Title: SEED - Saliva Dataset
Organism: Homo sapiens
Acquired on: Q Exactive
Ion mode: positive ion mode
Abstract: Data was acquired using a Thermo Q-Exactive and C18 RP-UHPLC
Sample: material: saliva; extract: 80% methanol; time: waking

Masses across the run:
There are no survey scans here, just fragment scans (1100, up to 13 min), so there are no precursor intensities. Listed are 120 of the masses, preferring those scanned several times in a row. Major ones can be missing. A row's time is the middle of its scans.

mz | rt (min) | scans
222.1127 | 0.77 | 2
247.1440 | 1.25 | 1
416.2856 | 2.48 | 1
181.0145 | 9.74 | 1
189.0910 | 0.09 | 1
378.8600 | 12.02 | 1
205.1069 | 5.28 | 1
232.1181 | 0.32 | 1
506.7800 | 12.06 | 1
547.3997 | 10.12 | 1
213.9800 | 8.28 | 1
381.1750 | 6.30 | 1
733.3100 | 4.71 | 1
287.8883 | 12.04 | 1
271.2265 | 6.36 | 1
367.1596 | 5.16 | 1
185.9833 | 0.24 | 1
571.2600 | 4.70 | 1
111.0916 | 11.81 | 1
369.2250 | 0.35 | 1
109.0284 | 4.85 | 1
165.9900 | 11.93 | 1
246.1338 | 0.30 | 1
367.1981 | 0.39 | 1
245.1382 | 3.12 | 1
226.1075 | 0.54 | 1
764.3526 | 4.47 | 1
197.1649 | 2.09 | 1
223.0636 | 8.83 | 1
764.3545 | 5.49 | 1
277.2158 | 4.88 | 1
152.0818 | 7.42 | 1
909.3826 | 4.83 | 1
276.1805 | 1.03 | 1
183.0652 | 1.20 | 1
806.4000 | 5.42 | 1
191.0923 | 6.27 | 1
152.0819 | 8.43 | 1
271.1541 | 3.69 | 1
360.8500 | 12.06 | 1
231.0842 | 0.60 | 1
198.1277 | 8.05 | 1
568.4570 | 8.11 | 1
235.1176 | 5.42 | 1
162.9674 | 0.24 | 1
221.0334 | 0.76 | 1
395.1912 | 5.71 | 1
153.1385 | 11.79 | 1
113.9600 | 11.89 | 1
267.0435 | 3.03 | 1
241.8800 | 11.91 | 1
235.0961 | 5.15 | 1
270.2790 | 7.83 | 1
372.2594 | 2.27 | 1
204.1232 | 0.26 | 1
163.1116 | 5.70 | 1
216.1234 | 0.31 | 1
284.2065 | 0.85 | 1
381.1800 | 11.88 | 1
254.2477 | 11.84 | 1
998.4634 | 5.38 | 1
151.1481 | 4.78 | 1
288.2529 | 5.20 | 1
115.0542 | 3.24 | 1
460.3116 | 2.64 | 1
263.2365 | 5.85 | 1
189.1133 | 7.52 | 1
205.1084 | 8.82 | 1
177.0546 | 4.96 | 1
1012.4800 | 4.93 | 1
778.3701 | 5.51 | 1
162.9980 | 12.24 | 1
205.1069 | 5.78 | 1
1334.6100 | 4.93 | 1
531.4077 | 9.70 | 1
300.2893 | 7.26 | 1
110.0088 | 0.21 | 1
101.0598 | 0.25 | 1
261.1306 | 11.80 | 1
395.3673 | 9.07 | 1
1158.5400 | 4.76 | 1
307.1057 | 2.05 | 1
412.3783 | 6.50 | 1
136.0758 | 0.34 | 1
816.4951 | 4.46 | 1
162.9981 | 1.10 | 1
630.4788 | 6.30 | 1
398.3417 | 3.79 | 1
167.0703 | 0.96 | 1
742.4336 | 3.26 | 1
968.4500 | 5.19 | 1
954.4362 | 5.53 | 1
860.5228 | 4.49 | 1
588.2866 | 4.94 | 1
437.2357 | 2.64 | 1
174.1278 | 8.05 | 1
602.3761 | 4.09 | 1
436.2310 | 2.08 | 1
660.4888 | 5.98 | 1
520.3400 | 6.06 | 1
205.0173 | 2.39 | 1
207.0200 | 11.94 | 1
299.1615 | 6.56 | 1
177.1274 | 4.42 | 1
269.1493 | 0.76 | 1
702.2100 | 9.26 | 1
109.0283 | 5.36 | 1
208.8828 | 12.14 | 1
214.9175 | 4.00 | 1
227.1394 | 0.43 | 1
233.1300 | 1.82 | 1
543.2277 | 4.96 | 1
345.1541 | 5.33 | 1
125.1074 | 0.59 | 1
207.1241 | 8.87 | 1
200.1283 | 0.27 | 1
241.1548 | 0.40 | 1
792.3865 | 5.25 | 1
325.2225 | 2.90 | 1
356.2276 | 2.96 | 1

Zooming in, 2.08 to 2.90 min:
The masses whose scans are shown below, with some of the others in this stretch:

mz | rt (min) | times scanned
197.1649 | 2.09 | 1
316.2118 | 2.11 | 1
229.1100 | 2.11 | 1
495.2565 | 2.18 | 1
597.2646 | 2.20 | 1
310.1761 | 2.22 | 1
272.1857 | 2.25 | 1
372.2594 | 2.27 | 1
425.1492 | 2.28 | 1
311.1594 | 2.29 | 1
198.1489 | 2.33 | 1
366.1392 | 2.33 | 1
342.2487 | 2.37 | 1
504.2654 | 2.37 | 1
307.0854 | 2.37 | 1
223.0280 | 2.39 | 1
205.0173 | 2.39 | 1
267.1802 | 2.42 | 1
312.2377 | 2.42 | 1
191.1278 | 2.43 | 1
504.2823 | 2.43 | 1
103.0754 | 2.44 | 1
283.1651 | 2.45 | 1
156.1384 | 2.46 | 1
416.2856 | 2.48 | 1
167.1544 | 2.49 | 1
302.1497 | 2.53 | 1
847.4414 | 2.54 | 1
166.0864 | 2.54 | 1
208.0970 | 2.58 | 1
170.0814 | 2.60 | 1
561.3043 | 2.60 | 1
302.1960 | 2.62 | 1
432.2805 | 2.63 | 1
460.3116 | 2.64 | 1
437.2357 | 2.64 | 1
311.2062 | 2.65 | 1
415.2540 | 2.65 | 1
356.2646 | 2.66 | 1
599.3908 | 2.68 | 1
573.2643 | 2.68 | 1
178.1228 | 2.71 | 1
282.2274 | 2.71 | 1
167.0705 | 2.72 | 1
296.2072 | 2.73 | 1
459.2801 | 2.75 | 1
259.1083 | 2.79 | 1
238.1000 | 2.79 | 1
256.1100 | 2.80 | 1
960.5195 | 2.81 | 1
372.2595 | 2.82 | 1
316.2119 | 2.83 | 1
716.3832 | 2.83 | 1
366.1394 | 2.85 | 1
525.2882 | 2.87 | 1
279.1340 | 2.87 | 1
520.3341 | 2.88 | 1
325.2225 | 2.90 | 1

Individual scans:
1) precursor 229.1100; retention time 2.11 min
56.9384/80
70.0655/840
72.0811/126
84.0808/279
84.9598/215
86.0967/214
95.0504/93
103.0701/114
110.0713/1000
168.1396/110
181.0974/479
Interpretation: By mass alone: 110.0713 C5H8N3+, 86.0967 C5H12N+, 84.0808 C5H10N+, 72.0811 C4H10N+, 70.0655 C4H8N+.

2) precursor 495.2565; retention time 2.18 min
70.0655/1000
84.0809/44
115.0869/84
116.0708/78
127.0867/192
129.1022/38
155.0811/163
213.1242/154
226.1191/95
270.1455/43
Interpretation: [M+H]+ of C22H34N6O7; a weak lead is CC(NC(=O)C1CCCN1C(=O)CN)C(=O)NCC(=O)N1CCCC1C(=O)N1CCCC1C(=O)O or something close to it. Confidence 0.66. Likely class: Polypeptides.
Peaks: 70.0655: C4H8N+; 84.0809: C5H10N+; 115.0869: C5H11N2O+; 116.0708: C5H10NO2+; 127.0867: C6H11N2O+; 155.0811: C7H11N2O2+; 213.1242: C10H17N2O3+; 226.1191: C10H16N3O3+; 270.1455: C12H20N3O4+

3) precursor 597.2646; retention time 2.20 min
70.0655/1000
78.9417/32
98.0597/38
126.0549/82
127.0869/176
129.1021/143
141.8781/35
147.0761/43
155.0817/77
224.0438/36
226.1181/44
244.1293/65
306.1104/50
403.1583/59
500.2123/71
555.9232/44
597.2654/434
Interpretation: Likely formula C27H38N6O8 ([M+Na]+, ion C27H38N6NaO8+). Another ion of the same compound would help confirm this. Confidence 0.88.
Peaks: 70.0655: C4H8N+; 126.0549: C6H8NO2+; 127.0869: C6H11N2O+; 129.1021: C6H13N2O+; 147.0761: C5H11N2O3+; 155.0817: C7H11N2O2+; 226.1181: C10H16N3O3+; 244.1293: C10H18N3O4+; 306.1104: C17H17NNaO3+; 597.2654: precursor

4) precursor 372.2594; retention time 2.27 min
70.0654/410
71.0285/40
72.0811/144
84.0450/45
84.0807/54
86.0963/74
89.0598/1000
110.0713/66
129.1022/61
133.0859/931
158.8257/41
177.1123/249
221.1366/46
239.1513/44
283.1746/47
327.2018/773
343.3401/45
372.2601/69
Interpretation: Ion formula probably C16H38NO8+. Confidence 0.87. Likely class: Organooxygen compounds.
Peaks: 89.0598: C4H9O2+; 133.0859: C6H13O3+; 177.1123: C8H17O4+; 283.1746: C12H27O7+ loss of C4H11NO; 327.2018: C14H31O8+ loss of C2H7N; 372.2601: precursor

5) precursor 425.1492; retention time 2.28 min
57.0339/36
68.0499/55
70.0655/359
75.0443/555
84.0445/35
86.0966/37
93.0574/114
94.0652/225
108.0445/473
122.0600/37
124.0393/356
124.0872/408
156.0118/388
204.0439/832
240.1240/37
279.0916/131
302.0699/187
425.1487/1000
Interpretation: Ion formula probably C18H25N4O6S+. Confidence 0.61.
Candidates for C18H24N4O6S [M+H]+, with the chance of each: Cc1cc(C)nc(NS(=O)(=O)c2ccc(NC3OC(C)C(O)C(O)C3O)cc2)n1 (in silico) (0.16); none of these (0.84)
Peaks: 57.0339: C3H5O+; 68.0499: C4H6N+; 70.0655: C4H8N+; 75.0443: C3H7O2+; 84.0445: C4H6NO+; 86.0966: C5H12N+; 93.0574: C6H7N+•; 94.0652: C6H8N+; 108.0445: C6H6NO+; 122.0600: C7H8NO+; 124.0393: C6H6NO2+; 124.0872: C6H10N3+; 156.0118: C6H6NO2S+; 240.1240: C12H18NO4+; 279.0916: C12H15N4O2S+; 302.0699: C12H16NO6S+; 425.1487: precursor

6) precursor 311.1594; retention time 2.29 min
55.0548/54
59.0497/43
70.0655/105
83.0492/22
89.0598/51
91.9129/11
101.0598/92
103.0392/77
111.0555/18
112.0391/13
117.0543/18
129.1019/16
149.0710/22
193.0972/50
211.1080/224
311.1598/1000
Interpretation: Ion formula probably C15H23N2O5+. This scan alone may not settle the call. Confidence 0.72.
Peaks: 55.0548: C4H7+; 59.0497: C3H7O+; 70.0655: C4H8N+; 83.0492: C5H7O+; 89.0598: C4H9O2+; 101.0598: C5H9O2+; 103.0392: C4H7O3+; 111.0555: C5H7N2O+; 112.0391: C5H6NO2+; 117.0543: C5H9O3+; 129.1019: C6H13N2O+; 149.0710: C8H9N2O+; 193.0972: C10H13N2O2+; 211.1080: C10H15N2O3+; 311.1598: precursor

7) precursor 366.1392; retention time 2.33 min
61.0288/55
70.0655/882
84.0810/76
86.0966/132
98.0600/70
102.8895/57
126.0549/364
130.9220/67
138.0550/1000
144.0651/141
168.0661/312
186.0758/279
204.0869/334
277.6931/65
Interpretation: [M+H-H2O]+ of C14H25NO11; a weak lead is Gal.beta.1-4GlcNAc, CC(=O)NC1C(O)OC(CO)C(OC2OC(CO)C(O)C(O)C2O)C1O or something close to it. Confidence 0.62. Likely class: Organooxygen compounds.
Peaks: 61.0288: C2H5O2+; 70.0655: C4H8N+; 84.0810: C5H10N+; 86.0966: C5H12N+; 98.0600: C5H8NO+; 126.0549: C6H8NO2+; 138.0550: C7H8NO2+; 144.0651: C6H10NO3+; 168.0661: C8H10NO3+; 186.0758: C8H12NO4+; 204.0869: C8H14NO5+

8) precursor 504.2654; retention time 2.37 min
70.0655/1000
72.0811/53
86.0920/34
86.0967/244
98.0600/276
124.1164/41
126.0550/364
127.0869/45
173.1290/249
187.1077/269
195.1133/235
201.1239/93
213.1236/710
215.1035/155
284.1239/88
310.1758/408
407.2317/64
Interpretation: Ion formula probably C21H38N5O9+. This scan alone may not settle the call. Confidence 0.69.
Peaks: 70.0655: C4H8N+; 72.0811: C4H10N+; 86.0967: C5H12N+; 98.0600: C5H8NO+; 126.0550: C6H8NO2+; 127.0869: C6H11N2O+; 173.1290: C8H17N2O2+; 187.1077: C8H15N2O3+; 195.1133: C10H15N2O2+; 201.1239: C9H17N2O3+; 213.1236: C10H17N2O3+; 215.1035: C9H15N2O4+; 284.1239: C12H18N3O5+; 310.1758: C15H24N3O4+

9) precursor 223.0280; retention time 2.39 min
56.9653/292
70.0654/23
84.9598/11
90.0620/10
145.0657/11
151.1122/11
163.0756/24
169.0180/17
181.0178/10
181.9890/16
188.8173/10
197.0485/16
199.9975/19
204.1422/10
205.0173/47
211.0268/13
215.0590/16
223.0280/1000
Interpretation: Likely calcium adduct ion: CaC9H11O4+. Confidence 0.70.

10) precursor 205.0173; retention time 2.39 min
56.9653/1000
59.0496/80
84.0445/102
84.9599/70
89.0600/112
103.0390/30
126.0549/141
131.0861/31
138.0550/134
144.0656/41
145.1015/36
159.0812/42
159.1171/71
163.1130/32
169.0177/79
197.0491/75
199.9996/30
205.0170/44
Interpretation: Likely calcium adduct ion: CaC9H9O3+. This scan alone may not settle the call. Confidence 0.86.

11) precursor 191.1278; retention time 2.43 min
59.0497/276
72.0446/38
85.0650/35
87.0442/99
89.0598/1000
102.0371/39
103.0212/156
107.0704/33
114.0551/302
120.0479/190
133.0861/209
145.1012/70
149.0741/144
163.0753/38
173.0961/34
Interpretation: Likely formula C9H18O4 ([M+H]+, ion C9H19O4+). Confidence 0.74.
Candidates for C9H18O4 [M+H]+, with the chance of each: 1,4,7,10-tetraoxacyclotridecane, C1COCCOCCOCCOC1 (0.06); 2,2-dimethyl-1,3,6,9-tetraoxacycloundecane, CC1(C)OCCOCCOCCO1 (0.04); none of these (0.90)
Peaks: 59.0497: C3H7O+; 87.0442: C4H7O2+; 89.0598: C4H9O2+; 133.0861: C6H13O3+ loss of C3H6O

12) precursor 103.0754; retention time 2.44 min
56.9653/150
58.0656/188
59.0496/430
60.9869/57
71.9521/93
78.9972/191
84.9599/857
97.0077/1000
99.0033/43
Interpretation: Ion formula C5H11O2+; adduct and structure open. Much of the strong signal is not assigned to this ion.

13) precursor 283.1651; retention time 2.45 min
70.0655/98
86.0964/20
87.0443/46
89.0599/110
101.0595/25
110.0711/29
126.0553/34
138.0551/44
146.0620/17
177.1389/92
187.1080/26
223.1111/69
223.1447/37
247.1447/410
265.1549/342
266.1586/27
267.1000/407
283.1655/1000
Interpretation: Likely formula C14H22N2O4 ([M+H]+, ion C14H23N2O4+). Confidence 0.81.
Peaks: 70.0655: C4H8N+; 86.0964: C5H12N+; 87.0443: C4H7O2+; 101.0595: C5H9O2+; 126.0553: C6H8NO2+; 138.0551: C7H8NO2+; 177.1389: C11H17N2+; 187.1080: C8H15N2O3+ loss of C6H8O; 223.1447: C12H19N2O2+ loss of C2H4O2; 247.1447: C14H19N2O2+ loss of 2 H2O; 265.1549: C14H21N2O3+ loss of H2O; 283.1655: precursor

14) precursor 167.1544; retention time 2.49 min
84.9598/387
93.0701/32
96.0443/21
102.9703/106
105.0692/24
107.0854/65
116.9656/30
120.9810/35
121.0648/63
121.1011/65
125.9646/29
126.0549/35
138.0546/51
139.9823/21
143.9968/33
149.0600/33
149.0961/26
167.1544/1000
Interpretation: Ion formula C10H19N2+; adduct and structure open. This scan alone may not settle the call.

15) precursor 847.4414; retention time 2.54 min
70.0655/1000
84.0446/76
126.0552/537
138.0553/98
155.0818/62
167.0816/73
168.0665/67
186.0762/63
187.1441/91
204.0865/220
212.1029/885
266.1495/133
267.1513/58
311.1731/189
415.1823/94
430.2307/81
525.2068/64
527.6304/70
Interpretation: Likely formula C36H62N8O15 ([M+H]+, ion C36H63N8O15+). Confidence 0.71.
Peaks: 70.0655: C4H8N+; 84.0446: C4H6NO+; 126.0552: C6H8NO2+; 138.0553: C7H8NO2+; 155.0818: C7H11N2O2+; 167.0816: C8H11N2O2+; 168.0665: C8H10NO3+; 186.0762: C8H12NO4+; 187.1441: C9H19N2O2+; 204.0865: C8H14NO5+; 212.1029: C9H14N3O3+; 266.1495: C13H20N3O3+

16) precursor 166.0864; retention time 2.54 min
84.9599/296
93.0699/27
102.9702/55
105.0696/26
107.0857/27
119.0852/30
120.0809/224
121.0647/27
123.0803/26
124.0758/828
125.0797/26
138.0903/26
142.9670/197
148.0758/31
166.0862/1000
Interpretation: [M+H]+ of C9H11NO2, probably Methacetin, COc1ccc(NC(C)=O)cc1. Confidence 0.72. Likely class: Benzene and substituted derivatives.
Candidates for C9H11NO2 [M+H]+, with the chance of each: Methacetin, COc1ccc(NC(C)=O)cc1 (0.72); N-(3-methoxyphenyl)acetamide, COc1cccc(NC(C)=O)c1 (0.03); none of these (0.25)
Peaks: 120.0809: C8H10N+ loss of CH2O2; 124.0758: C7H10NO+ loss of C2H2O; 166.0862: precursor

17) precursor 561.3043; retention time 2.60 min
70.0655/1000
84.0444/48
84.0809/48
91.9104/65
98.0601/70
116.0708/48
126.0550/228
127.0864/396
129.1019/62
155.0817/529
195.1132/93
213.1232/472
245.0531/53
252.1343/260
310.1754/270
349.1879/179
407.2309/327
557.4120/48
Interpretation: Likely formula C27H40N6O7 ([M+H]+, ion C27H41N6O7+). Confidence 0.99. Likely class: Polypeptides.
Peaks: 70.0655: C4H8N+; 84.0444: C4H6NO+; 84.0809: C5H10N+; 98.0601: C5H8NO+; 116.0708: C5H10NO2+; 126.0550: C6H8NO2+; 127.0864: C6H11N2O+; 129.1019: C6H13N2O+; 155.0817: C7H11N2O2+; 195.1132: C10H15N2O2+; 213.1232: C10H17N2O3+; 252.1343: C12H18N3O3+; 310.1754: C15H24N3O4+; 349.1879: C17H25N4O4+

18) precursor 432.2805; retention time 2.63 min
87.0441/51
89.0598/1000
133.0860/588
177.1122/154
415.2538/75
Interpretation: [M+NH4]+ of C18H38O10, probably Nonaethylene glycol, OCCOCCOCCOCCOCCOCCOCCOCCOCCO. Confidence 0.88. Likely class: Organooxygen compounds.
Candidates for C18H38O10 [M+NH4]+, with the chance of each: Nonaethylene glycol, OCCOCCOCCOCCOCCOCCOCCOCCOCCO (0.88); none of these (0.12)
Peaks: 87.0441: C4H7O2+; 89.0598: C4H9O2+; 133.0860: C6H13O3+; 177.1122: C8H17O4+; 415.2538: C18H39O10+ loss of NH3

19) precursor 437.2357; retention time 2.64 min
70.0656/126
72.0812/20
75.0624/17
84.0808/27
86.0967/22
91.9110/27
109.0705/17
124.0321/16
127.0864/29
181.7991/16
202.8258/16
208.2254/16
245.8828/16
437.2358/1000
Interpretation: Comes out with scan 18, and together they fit one molecule, C18H38O10, as [M+NH4]+ there and [M+Na]+ here. Going by this scan only: By mass alone: 86.0967 C5H12N+, 84.0808 C5H10N+, 72.0812 C4H10N+, 70.0656 C4H8N+.

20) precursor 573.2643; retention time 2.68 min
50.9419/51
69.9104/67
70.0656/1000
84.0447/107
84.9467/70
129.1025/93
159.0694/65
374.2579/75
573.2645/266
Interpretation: By mass alone: 129.1025 C6H13N2O+, 84.0447 C4H6NO+, 70.0656 C4H8N+.

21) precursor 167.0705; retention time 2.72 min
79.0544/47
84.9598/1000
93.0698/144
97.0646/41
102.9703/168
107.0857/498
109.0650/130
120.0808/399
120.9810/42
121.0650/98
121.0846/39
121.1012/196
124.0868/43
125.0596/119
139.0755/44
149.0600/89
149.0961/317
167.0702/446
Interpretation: Mass differences fit C2H2O to 125.0596, C2H2O3 to 93.0698. By mass alone: 121.0650 C8H9O+, 109.0650 C7H9O+, 107.0857 C8H11+, 93.0698 C7H9+.

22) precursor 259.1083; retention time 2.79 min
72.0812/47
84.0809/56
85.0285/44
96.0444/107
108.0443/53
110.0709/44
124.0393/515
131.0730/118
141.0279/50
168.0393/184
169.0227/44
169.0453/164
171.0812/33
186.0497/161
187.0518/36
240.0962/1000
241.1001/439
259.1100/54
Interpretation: Ion formula C14H15N2O3+; adduct and structure open. This scan alone may not settle the call. Much of the strong signal is not assigned to this ion.

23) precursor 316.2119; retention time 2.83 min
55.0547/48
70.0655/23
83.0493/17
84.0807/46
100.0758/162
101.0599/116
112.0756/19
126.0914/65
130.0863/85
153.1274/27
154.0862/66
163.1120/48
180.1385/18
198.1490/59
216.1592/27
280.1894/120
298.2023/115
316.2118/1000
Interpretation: Likely formula C16H29NO5 ([M+H]+, ion C16H30NO5+). Confidence 0.81.
Peaks: 55.0547: C4H7+; 70.0655: C4H8N+; 83.0493: C5H7O+; 84.0807: C5H10N+; 100.0758: C5H10NO+; 101.0599: C5H9O2+; 112.0756: C6H10NO+; 126.0914: C7H12NO+; 130.0863: C6H12NO2+; 153.1274: C10H17O+; 154.0862: C8H12NO2+; 163.1120: C11H15O+; 180.1385: C11H18NO+; 198.1490: C11H20NO2+; 216.1592: C11H22NO3+; 298.2023: C16H28NO4+ loss of H2O; 316.2118: precursor

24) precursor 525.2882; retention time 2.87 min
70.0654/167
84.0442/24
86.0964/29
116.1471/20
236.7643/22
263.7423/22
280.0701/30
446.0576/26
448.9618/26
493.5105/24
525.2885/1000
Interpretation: By mass alone: 86.0964 C5H12N+, 84.0442 C4H6NO+, 70.0654 C4H8N+.

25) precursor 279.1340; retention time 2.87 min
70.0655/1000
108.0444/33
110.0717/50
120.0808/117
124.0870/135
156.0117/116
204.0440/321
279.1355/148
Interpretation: Likely prolyltyrosine, O=C(O)C(Cc1ccc(O)cc1)NC(=O)C1CCCN1 or a close isomer (C14H18N2O4, [M+H]+). Confidence 0.72. Likely class: Carboxylic acids and derivatives.
Peaks: 70.0655: C4H8N+; 120.0808: C8H10N+; 279.1355: precursor

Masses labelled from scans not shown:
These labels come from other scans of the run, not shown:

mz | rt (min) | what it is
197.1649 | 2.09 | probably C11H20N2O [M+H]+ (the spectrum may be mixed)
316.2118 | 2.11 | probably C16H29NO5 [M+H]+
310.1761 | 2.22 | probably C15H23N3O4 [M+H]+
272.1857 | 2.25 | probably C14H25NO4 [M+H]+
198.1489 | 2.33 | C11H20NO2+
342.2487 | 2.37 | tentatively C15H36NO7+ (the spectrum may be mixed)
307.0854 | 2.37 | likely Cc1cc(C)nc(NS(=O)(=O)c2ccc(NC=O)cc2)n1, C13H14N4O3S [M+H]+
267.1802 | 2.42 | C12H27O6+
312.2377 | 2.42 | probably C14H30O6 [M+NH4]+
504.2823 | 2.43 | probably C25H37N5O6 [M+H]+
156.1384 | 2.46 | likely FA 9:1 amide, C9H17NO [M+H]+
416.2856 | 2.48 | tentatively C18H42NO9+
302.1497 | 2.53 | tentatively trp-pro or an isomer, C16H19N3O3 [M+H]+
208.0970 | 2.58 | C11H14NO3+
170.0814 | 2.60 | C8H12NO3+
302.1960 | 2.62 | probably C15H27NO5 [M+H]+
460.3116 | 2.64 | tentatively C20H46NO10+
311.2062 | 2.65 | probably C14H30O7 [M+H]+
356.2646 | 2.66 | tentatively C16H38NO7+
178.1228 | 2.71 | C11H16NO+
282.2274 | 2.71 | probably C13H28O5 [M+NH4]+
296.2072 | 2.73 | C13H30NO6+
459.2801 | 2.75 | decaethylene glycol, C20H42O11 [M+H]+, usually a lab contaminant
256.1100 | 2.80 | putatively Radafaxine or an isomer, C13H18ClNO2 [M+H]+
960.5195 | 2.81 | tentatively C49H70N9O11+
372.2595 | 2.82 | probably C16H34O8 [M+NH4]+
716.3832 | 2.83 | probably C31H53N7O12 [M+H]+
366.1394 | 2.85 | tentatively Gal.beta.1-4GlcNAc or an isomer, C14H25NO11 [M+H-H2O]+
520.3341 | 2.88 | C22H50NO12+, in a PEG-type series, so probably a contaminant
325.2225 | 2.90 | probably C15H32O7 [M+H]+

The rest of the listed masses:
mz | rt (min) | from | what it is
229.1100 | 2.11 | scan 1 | unassigned
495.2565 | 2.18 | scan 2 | tentatively CC(NC(=O)C1CCCN1C(=O)CN)C(=O)NCC(=O)N1CCCC1C(=O)N1CCCC1C(=O)O or an isomer, C22H34N6O7 [M+H]+
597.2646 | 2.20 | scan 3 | probably C27H38N6O8 [M+Na]+
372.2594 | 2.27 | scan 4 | tentatively C16H38NO8+
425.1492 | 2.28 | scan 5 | tentatively C18H25N4O6S+
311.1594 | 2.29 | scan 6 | tentatively C15H23N2O5+
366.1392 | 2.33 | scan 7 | tentatively Gal.beta.1-4GlcNAc or an isomer, C14H25NO11 [M+H-H2O]+
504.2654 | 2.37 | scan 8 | tentatively C21H38N5O9+
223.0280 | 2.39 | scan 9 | probably a calcium adduct ion
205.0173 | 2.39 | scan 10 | probably a calcium adduct ion
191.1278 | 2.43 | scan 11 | probably C9H18O4 [M+H]+
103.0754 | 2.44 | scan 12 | probably C5H11O2+ (the spectrum may be mixed)
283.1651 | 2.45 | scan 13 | probably C14H22N2O4 [M+H]+
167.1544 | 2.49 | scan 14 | probably C10H19N2+
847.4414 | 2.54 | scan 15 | probably C36H62N8O15 [M+H]+
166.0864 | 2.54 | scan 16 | likely Methacetin, C9H11NO2 [M+H]+
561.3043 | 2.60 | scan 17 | probably C27H40N6O7 [M+H]+
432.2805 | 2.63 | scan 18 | likely Nonaethylene glycol, C18H38O10 [M+NH4]+, usually a lab contaminant
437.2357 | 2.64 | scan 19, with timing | probably [M+Na]+ of the molecule that gives 432.2805 (likely Nonaethylene glycol), usually a lab contaminant
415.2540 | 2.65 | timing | probably [M+H]+ of the molecule that gives 432.2805 (likely Nonaethylene glycol), usually a lab contaminant
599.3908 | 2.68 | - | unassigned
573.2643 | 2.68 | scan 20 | unassigned
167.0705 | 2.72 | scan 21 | unassigned
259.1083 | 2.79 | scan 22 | probably C14H15N2O3+ (the spectrum may be mixed)
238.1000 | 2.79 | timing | probably [M+H-H2O]+ of the molecule that gives 256.1100 (putatively Radafaxine or an isomer)
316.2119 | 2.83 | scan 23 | probably C16H29NO5 [M+H]+
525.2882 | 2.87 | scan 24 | unassigned
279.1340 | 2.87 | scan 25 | likely prolyltyrosine or an isomer, C14H18N2O4 [M+H]+

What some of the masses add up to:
- At 2.63 min, 3 masses probably come from one molecule, likely Nonaethylene glycol (C18H38O10), usually a lab contaminant: 432.2805 [M+NH4]+, 415.2540 [M+H]+ and 437.2357 [M+Na]+.
- At 2.80 min, 2 masses probably come from one molecule, putatively Radafaxine or an isomer (C13H18ClNO2): 256.1100 [M+H]+ and 238.1000 [M+H-H2O]+.